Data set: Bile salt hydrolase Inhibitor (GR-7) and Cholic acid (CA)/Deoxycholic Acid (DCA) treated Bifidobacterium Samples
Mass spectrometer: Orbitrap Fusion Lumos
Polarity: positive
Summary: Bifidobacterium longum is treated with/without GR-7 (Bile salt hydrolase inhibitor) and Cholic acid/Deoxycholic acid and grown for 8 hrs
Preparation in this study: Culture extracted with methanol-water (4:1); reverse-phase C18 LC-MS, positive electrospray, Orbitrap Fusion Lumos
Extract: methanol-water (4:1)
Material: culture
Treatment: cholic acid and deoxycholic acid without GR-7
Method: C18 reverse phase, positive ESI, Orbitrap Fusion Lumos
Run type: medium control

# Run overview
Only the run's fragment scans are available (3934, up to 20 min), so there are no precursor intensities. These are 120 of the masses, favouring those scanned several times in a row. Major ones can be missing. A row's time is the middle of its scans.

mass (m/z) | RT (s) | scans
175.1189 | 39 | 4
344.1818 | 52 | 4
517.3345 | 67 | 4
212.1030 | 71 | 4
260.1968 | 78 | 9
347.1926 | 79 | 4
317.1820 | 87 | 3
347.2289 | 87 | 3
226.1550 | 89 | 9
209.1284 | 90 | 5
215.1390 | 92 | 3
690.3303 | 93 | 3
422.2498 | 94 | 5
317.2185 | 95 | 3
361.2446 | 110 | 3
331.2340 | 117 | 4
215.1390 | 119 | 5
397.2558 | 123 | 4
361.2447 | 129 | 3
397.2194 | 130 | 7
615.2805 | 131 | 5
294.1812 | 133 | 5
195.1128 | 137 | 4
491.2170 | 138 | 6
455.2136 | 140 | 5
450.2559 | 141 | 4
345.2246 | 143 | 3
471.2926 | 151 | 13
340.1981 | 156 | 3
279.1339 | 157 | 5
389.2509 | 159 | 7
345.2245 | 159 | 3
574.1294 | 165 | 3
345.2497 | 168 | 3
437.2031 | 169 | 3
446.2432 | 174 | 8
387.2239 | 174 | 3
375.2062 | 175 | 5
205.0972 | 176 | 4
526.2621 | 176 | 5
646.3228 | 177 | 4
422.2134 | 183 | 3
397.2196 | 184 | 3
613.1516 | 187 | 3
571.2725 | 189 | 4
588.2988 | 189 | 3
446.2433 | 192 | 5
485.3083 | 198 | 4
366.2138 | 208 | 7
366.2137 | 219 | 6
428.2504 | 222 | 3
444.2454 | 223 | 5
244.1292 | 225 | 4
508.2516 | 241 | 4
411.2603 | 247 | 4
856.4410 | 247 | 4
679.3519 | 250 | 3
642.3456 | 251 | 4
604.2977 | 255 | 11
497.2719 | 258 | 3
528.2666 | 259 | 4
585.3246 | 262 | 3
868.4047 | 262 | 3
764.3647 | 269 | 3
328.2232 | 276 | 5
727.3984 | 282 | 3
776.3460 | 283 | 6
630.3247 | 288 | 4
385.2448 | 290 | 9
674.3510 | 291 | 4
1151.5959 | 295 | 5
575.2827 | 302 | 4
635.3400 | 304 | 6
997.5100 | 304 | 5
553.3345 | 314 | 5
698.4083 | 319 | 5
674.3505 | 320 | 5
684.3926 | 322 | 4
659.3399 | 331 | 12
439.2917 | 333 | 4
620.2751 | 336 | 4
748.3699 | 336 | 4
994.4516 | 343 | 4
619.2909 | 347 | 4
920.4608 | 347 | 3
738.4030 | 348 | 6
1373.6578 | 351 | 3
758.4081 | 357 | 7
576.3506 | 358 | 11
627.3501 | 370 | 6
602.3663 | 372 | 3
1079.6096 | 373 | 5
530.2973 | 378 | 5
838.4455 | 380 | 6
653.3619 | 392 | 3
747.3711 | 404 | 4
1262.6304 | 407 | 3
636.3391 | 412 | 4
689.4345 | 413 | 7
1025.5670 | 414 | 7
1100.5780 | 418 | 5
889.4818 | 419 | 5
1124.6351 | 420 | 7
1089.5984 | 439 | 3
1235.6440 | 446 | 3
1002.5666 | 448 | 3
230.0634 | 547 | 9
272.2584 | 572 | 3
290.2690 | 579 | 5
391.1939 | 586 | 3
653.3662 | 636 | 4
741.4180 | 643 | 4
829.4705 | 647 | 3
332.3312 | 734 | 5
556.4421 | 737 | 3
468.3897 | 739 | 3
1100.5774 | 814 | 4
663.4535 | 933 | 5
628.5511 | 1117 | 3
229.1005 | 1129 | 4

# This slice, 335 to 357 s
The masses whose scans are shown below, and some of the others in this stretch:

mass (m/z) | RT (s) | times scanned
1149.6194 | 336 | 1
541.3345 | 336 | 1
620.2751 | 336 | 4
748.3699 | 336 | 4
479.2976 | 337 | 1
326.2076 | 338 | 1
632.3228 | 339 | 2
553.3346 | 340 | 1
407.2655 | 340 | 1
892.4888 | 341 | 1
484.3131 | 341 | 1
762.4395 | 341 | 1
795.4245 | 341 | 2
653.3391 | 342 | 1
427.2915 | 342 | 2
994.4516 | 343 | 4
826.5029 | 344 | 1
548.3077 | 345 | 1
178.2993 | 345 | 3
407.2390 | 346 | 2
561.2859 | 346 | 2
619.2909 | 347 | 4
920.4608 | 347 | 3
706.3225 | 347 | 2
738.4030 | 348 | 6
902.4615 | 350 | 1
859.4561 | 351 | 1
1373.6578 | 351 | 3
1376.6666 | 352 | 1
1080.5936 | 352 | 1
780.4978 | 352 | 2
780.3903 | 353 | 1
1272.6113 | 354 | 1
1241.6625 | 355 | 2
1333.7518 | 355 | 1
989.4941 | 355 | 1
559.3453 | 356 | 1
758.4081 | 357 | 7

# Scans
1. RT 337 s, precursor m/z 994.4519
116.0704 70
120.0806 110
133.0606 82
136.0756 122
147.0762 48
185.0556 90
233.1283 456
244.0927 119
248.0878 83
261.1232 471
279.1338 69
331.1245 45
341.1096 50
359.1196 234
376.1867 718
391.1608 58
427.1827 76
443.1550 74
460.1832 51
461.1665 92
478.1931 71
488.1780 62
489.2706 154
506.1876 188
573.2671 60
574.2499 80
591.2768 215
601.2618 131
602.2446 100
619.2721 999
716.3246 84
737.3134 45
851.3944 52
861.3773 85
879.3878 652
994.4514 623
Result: Fragment formulas: 879.3878 C42H55N8O13+, 376.1867 C19H26N3O5+. C47H64N9O15+; most likely C47H63N9O15 as [M+H]+. No structure assigned. Confidence 0.79.

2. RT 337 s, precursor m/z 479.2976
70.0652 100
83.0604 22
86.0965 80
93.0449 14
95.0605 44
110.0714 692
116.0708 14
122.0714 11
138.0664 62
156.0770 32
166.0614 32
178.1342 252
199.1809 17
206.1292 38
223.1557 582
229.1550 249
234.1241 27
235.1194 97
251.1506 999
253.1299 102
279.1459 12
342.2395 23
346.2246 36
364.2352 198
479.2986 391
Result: Fragments: 251.1506 C12H19N4O2+, 110.0714 C5H8N3+. C23H39N6O5+; most likely C23H38N6O5 as [M+H]+. No structure assigned. Confidence 0.99. Likely class: Polypeptides.
Ranked candidates for C23H38N6O5 [M+H]+:
- CC(C)CC(NC(=O)C(N)Cc1cnc[nH]1)C(=O)NC(CC(C)C)C(=O)N1CCCC1C(=O)O (in silico): 8%
- CC(C)CC(N)C(=O)NC(Cc1cnc[nH]1)C(=O)NC(CC(C)C)C(=O)N1CCCC1C(=O)O (in silico): 5%
- not listed: 87%

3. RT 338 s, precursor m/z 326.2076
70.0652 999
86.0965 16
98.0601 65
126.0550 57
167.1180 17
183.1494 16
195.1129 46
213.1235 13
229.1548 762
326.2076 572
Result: Assigned ions: 229.1548 C11H21N2O3+, 98.0601 C5H8NO+, 70.0652 C4H8N+. Composition C16H28N3O4+; not identified further. Confidence 1.00. Likely class: Polypeptides.

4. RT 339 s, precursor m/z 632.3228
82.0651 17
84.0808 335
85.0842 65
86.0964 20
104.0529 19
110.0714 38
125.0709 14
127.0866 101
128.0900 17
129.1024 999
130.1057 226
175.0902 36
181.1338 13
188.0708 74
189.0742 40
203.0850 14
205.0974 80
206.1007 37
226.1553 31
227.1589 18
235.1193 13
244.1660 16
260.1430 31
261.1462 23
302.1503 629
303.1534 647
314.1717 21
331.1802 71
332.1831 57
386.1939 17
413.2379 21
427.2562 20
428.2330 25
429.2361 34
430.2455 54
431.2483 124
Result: [M+H]+ of C30H45N7O6S; a weak lead is CSCCC(NC(=O)C(C)N)C(=O)NC(CCCCN)C(=O)N1CCCC1C(=O)NC(Cc1c[nH]c2ccccc12)C(=O)O or something close to it. Confidence 0.67. Likely class: Polypeptides.

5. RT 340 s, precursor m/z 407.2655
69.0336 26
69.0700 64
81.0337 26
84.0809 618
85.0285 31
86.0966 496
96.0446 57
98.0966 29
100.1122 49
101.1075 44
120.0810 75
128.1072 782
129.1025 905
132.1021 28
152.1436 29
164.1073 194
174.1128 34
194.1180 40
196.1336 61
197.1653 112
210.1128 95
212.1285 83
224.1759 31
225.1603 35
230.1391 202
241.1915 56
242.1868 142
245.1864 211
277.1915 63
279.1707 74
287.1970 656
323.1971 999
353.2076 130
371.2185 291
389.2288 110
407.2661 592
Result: C21H35N4O4+ fits the precursor's mass; [M+H]+ of C21H34N4O4. Structure not assigned.

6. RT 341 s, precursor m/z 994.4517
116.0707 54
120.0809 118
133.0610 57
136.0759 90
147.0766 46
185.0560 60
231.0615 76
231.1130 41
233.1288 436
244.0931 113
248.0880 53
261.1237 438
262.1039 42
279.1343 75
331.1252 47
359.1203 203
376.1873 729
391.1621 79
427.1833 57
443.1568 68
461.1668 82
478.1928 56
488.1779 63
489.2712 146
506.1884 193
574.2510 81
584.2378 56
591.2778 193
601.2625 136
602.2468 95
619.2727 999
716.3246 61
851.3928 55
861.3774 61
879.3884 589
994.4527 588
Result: Fragments: 591.2778 C27H39N6O9+, 261.1237 C14H17N2O3+, 233.1288 C13H17N2O2+, 136.0759 C8H10NO+, 133.0610 C4H9N2O3+, 120.0809 C8H10N+. C47H64N9O15+; most likely C47H63N9O15 as [M+H]+. No structure assigned. Confidence 0.79.

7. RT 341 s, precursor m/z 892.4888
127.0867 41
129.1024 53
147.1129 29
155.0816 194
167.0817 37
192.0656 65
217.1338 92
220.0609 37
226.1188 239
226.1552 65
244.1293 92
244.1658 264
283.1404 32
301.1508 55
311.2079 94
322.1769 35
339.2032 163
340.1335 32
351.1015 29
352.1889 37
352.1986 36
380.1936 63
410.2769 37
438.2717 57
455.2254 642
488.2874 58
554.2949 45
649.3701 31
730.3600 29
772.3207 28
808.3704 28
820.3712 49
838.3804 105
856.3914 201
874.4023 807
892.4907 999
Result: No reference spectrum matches. Formula: undetermined. Fragments with one fitting formula: 155.0816 C7H11N2O2+, 129.1024 C6H13N2O+, 127.0867 C6H11N2O+.

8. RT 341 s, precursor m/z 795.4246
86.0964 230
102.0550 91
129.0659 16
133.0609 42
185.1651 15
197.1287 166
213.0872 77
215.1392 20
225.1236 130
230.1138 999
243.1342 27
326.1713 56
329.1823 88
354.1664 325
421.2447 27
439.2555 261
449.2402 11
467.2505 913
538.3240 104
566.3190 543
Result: Fragment formulas: 566.3190 C27H44N5O8+, 538.3240 C26H44N5O7+, 225.1236 C11H17N2O3+, 197.1287 C10H17N2O2+, 102.0550 C4H8NO2+, 86.0964 C5H12N+. C36H59N8O12+; most likely C36H58N8O12 as [M+H]+. No structure assigned. Confidence 0.76.
Ranked candidates for C36H58N8O12 [M+H]+:
- CCC(C)C(NC(=O)C(CCC(=O)O)NC(=O)C(CC(C)C)NC(=O)C1CCC(=O)N1)C(=O)NC(C(=O)N1CCCC1C(=O)NC(CC(N)=O)C(=O)O)C(C)C (in silico): 8%
- CCC(C)C(NC(=O)C1CCC(=O)N1)C(=O)NC(CCC(=O)O)C(=O)NC(C(=O)NC(C(=O)N1CCCC1C(=O)NC(CC(N)=O)C(=O)O)C(C)C)C(C)CC (in silico): 3%
- not listed: 89%

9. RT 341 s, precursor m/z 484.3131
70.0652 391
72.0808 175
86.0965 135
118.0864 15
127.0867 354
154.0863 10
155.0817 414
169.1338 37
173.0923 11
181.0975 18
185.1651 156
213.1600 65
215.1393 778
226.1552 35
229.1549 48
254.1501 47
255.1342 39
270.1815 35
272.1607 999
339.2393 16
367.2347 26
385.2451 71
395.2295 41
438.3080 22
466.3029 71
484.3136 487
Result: Fragments: 272.1607 C12H22N3O4+, 215.1393 C10H19N2O3+, 155.0817 C7H11N2O2+, 70.0652 C4H8N+. C23H42N5O6+; most likely C23H41N5O6 as [M+H]+. No structure assigned. Confidence 1.00. Likely class: Polypeptides.
Ranked candidates for C23H41N5O6 [M+H]+:
- CC(C)CC(NC(=O)C(N)C(C)C)C(=O)NCC(=O)N1CCCC1C(=O)NC(C(=O)O)C(C)C: 47%
- CCC(C)C(NC(=O)C(N)C(C)C)C(=O)NCC(=O)N1CCCC1C(=O)NC(C(=O)O)C(C)C (in silico): 4%
- CCC(C)C(N)C(=O)NC(C(=O)NCC(=O)N1CCCC1C(=O)NC(C(=O)O)C(C)C)C(C)C (in silico): 4%
- not listed: 45%

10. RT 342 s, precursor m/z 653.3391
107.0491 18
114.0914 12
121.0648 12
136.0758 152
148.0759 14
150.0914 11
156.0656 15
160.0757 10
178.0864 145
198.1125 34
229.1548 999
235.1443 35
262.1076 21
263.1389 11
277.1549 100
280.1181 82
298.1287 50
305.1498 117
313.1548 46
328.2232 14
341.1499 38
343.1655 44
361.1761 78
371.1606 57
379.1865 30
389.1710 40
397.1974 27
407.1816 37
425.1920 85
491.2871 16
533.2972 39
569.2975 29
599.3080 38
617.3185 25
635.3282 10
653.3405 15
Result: Fragment formulas: 425.1920 C20H29N2O8+, 305.1498 C16H21N2O4+, 277.1549 C15H21N2O3+, 229.1548 C11H21N2O3+, 178.0864 C10H12NO2+, 136.0758 C8H10NO+. C31H49N4O11+; most likely C31H48N4O11 as [M+H]+. No structure assigned. Confidence 0.90. Likely class: Carboxylic acids and derivatives.
Ranked candidates for C31H48N4O11 [M+H]+:
- CCC(C)C(NC(=O)C1CCCN1C(=O)C(NC(=O)C(Cc1ccc(O)cc1)NCC(=O)C(O)C(O)C(O)CO)C(C)C)C(=O)O (in silico): 5%
- CC(C)CC(NC(=O)C1CCCN1C(=O)C(NC(=O)C(Cc1ccc(O)cc1)NCC(=O)C(O)C(O)C(O)CO)C(C)C)C(=O)O (in silico): 5%
- not listed: 90%

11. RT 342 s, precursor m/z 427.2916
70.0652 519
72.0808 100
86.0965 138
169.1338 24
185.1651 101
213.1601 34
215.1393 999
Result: Fragments: 215.1393 C10H19N2O3+, 86.0965 C5H12N+, 70.0652 C4H8N+. C21H39N4O5+; most likely C21H38N4O5 as [M+H]+. No structure assigned. Confidence 1.00. Likely class: Polypeptides.
Ranked candidates for C21H38N4O5 [M+H]+:
- CC(C)CC(NC(=O)C(N)C(C)C)C(=O)N1CCCC1C(=O)NC(C(=O)O)C(C)C: 15%
- CCC(C)C(NC(=O)C(N)C(C)C)C(=O)N1CCCC1C(=O)NC(C(=O)O)C(C)C (in silico): 7%
- not listed: 78%

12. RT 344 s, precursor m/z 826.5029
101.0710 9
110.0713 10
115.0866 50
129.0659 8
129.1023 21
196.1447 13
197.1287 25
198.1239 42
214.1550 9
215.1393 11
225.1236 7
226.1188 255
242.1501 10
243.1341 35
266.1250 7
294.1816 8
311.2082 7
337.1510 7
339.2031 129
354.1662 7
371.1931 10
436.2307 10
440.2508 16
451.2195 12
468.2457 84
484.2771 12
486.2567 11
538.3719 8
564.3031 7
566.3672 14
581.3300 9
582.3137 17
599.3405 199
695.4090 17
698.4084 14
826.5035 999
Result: Assigned ions: 468.2457 C21H34N5O7+, 226.1188 C10H16N3O3+. C38H68N9O11+; most likely C38H67N9O11 as [M+H]+. No structure assigned. Confidence 0.96. Likely class: Carboxylic acids and derivatives.

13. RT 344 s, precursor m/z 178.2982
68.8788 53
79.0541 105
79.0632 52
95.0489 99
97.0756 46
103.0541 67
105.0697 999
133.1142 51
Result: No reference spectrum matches. Formula: undetermined.

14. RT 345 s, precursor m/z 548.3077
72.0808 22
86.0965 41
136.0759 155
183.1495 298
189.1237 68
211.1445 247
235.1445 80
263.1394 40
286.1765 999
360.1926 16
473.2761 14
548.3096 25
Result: Assigned product ions: 286.1765 C13H24N3O4+, 211.1445 C11H19N2O2+, 183.1495 C10H19N2O+, 136.0759 C8H10NO+. Composition C27H42N5O7+; not identified further. Confidence 1.00. Likely class: Polypeptides.

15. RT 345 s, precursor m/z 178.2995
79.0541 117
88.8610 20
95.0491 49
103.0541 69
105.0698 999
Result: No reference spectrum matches. Formula: undetermined.

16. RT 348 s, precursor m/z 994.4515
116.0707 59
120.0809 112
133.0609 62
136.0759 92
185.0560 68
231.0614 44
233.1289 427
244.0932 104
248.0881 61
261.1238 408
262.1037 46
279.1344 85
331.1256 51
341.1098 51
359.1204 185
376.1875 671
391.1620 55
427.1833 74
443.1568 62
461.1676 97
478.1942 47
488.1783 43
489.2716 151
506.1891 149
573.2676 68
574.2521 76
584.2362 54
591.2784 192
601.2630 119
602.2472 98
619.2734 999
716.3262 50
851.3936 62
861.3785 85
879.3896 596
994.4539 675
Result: C47H64N9O15+; most likely C47H63N9O15 as [M+H]+. No structure assigned. Confidence 0.79.

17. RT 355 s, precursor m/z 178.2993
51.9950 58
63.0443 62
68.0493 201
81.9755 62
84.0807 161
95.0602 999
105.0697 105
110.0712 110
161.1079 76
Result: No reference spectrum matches. Formula: undetermined.

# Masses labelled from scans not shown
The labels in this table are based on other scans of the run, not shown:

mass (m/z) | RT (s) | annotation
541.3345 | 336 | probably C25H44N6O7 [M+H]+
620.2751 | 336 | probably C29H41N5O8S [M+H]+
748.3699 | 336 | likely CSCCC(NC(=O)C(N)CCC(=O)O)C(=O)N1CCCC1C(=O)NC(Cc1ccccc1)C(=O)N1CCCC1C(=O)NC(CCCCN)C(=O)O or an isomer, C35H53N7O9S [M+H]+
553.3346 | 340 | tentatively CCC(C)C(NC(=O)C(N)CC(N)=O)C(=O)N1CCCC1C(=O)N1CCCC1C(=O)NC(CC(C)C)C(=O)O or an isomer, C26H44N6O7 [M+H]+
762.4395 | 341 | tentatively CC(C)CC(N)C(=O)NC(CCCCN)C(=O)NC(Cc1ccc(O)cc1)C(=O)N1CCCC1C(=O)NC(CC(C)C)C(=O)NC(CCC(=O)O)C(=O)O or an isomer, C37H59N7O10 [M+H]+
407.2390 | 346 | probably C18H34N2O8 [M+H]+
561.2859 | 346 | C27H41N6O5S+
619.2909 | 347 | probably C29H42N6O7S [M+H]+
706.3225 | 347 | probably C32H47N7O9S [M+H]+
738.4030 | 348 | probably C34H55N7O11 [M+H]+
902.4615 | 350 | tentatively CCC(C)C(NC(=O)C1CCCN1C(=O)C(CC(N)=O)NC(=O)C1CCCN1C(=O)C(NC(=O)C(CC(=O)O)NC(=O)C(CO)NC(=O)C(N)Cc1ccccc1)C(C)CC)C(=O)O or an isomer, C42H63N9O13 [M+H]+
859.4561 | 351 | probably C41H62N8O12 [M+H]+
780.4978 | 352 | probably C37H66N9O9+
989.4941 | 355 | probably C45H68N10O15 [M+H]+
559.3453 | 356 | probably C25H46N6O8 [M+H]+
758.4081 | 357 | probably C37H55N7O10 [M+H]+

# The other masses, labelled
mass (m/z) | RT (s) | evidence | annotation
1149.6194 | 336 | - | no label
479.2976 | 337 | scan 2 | probably C23H38N6O5 [M+H]+
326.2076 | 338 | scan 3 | C16H28N3O4+
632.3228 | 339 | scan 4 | tentatively CSCCC(NC(=O)C(C)N)C(=O)NC(CCCCN)C(=O)N1CCCC1C(=O)NC(Cc1c[nH]c2ccccc12)C(=O)O or an isomer, C30H45N7O6S [M+H]+
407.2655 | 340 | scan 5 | probably C21H34N4O4 [M+H]+
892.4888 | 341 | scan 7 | no label
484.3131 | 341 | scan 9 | probably C23H41N5O6 [M+H]+
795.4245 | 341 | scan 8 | probably C36H58N8O12 [M+H]+
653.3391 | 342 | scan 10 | probably C31H48N4O11 [M+H]+
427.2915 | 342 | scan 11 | probably C21H38N4O5 [M+H]+
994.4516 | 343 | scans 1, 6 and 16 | probably C47H63N9O15 [M+H]+
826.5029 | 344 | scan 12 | probably C38H67N9O11 [M+H]+
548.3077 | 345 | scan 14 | C27H42N5O7+
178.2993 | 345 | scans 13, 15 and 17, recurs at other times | no label (perhaps background, or a peak's tail)
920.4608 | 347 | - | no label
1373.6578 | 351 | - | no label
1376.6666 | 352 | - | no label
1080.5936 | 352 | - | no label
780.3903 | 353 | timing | probably [M+Na]+ of the molecule that gives 758.4081 (C37H55N7O10)
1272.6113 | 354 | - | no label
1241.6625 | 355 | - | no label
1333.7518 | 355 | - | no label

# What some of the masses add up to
- At 357 s, 2 masses probably come from one molecule, C37H55N7O10: 758.4081 [M+H]+ and 780.3903 [M+Na]+.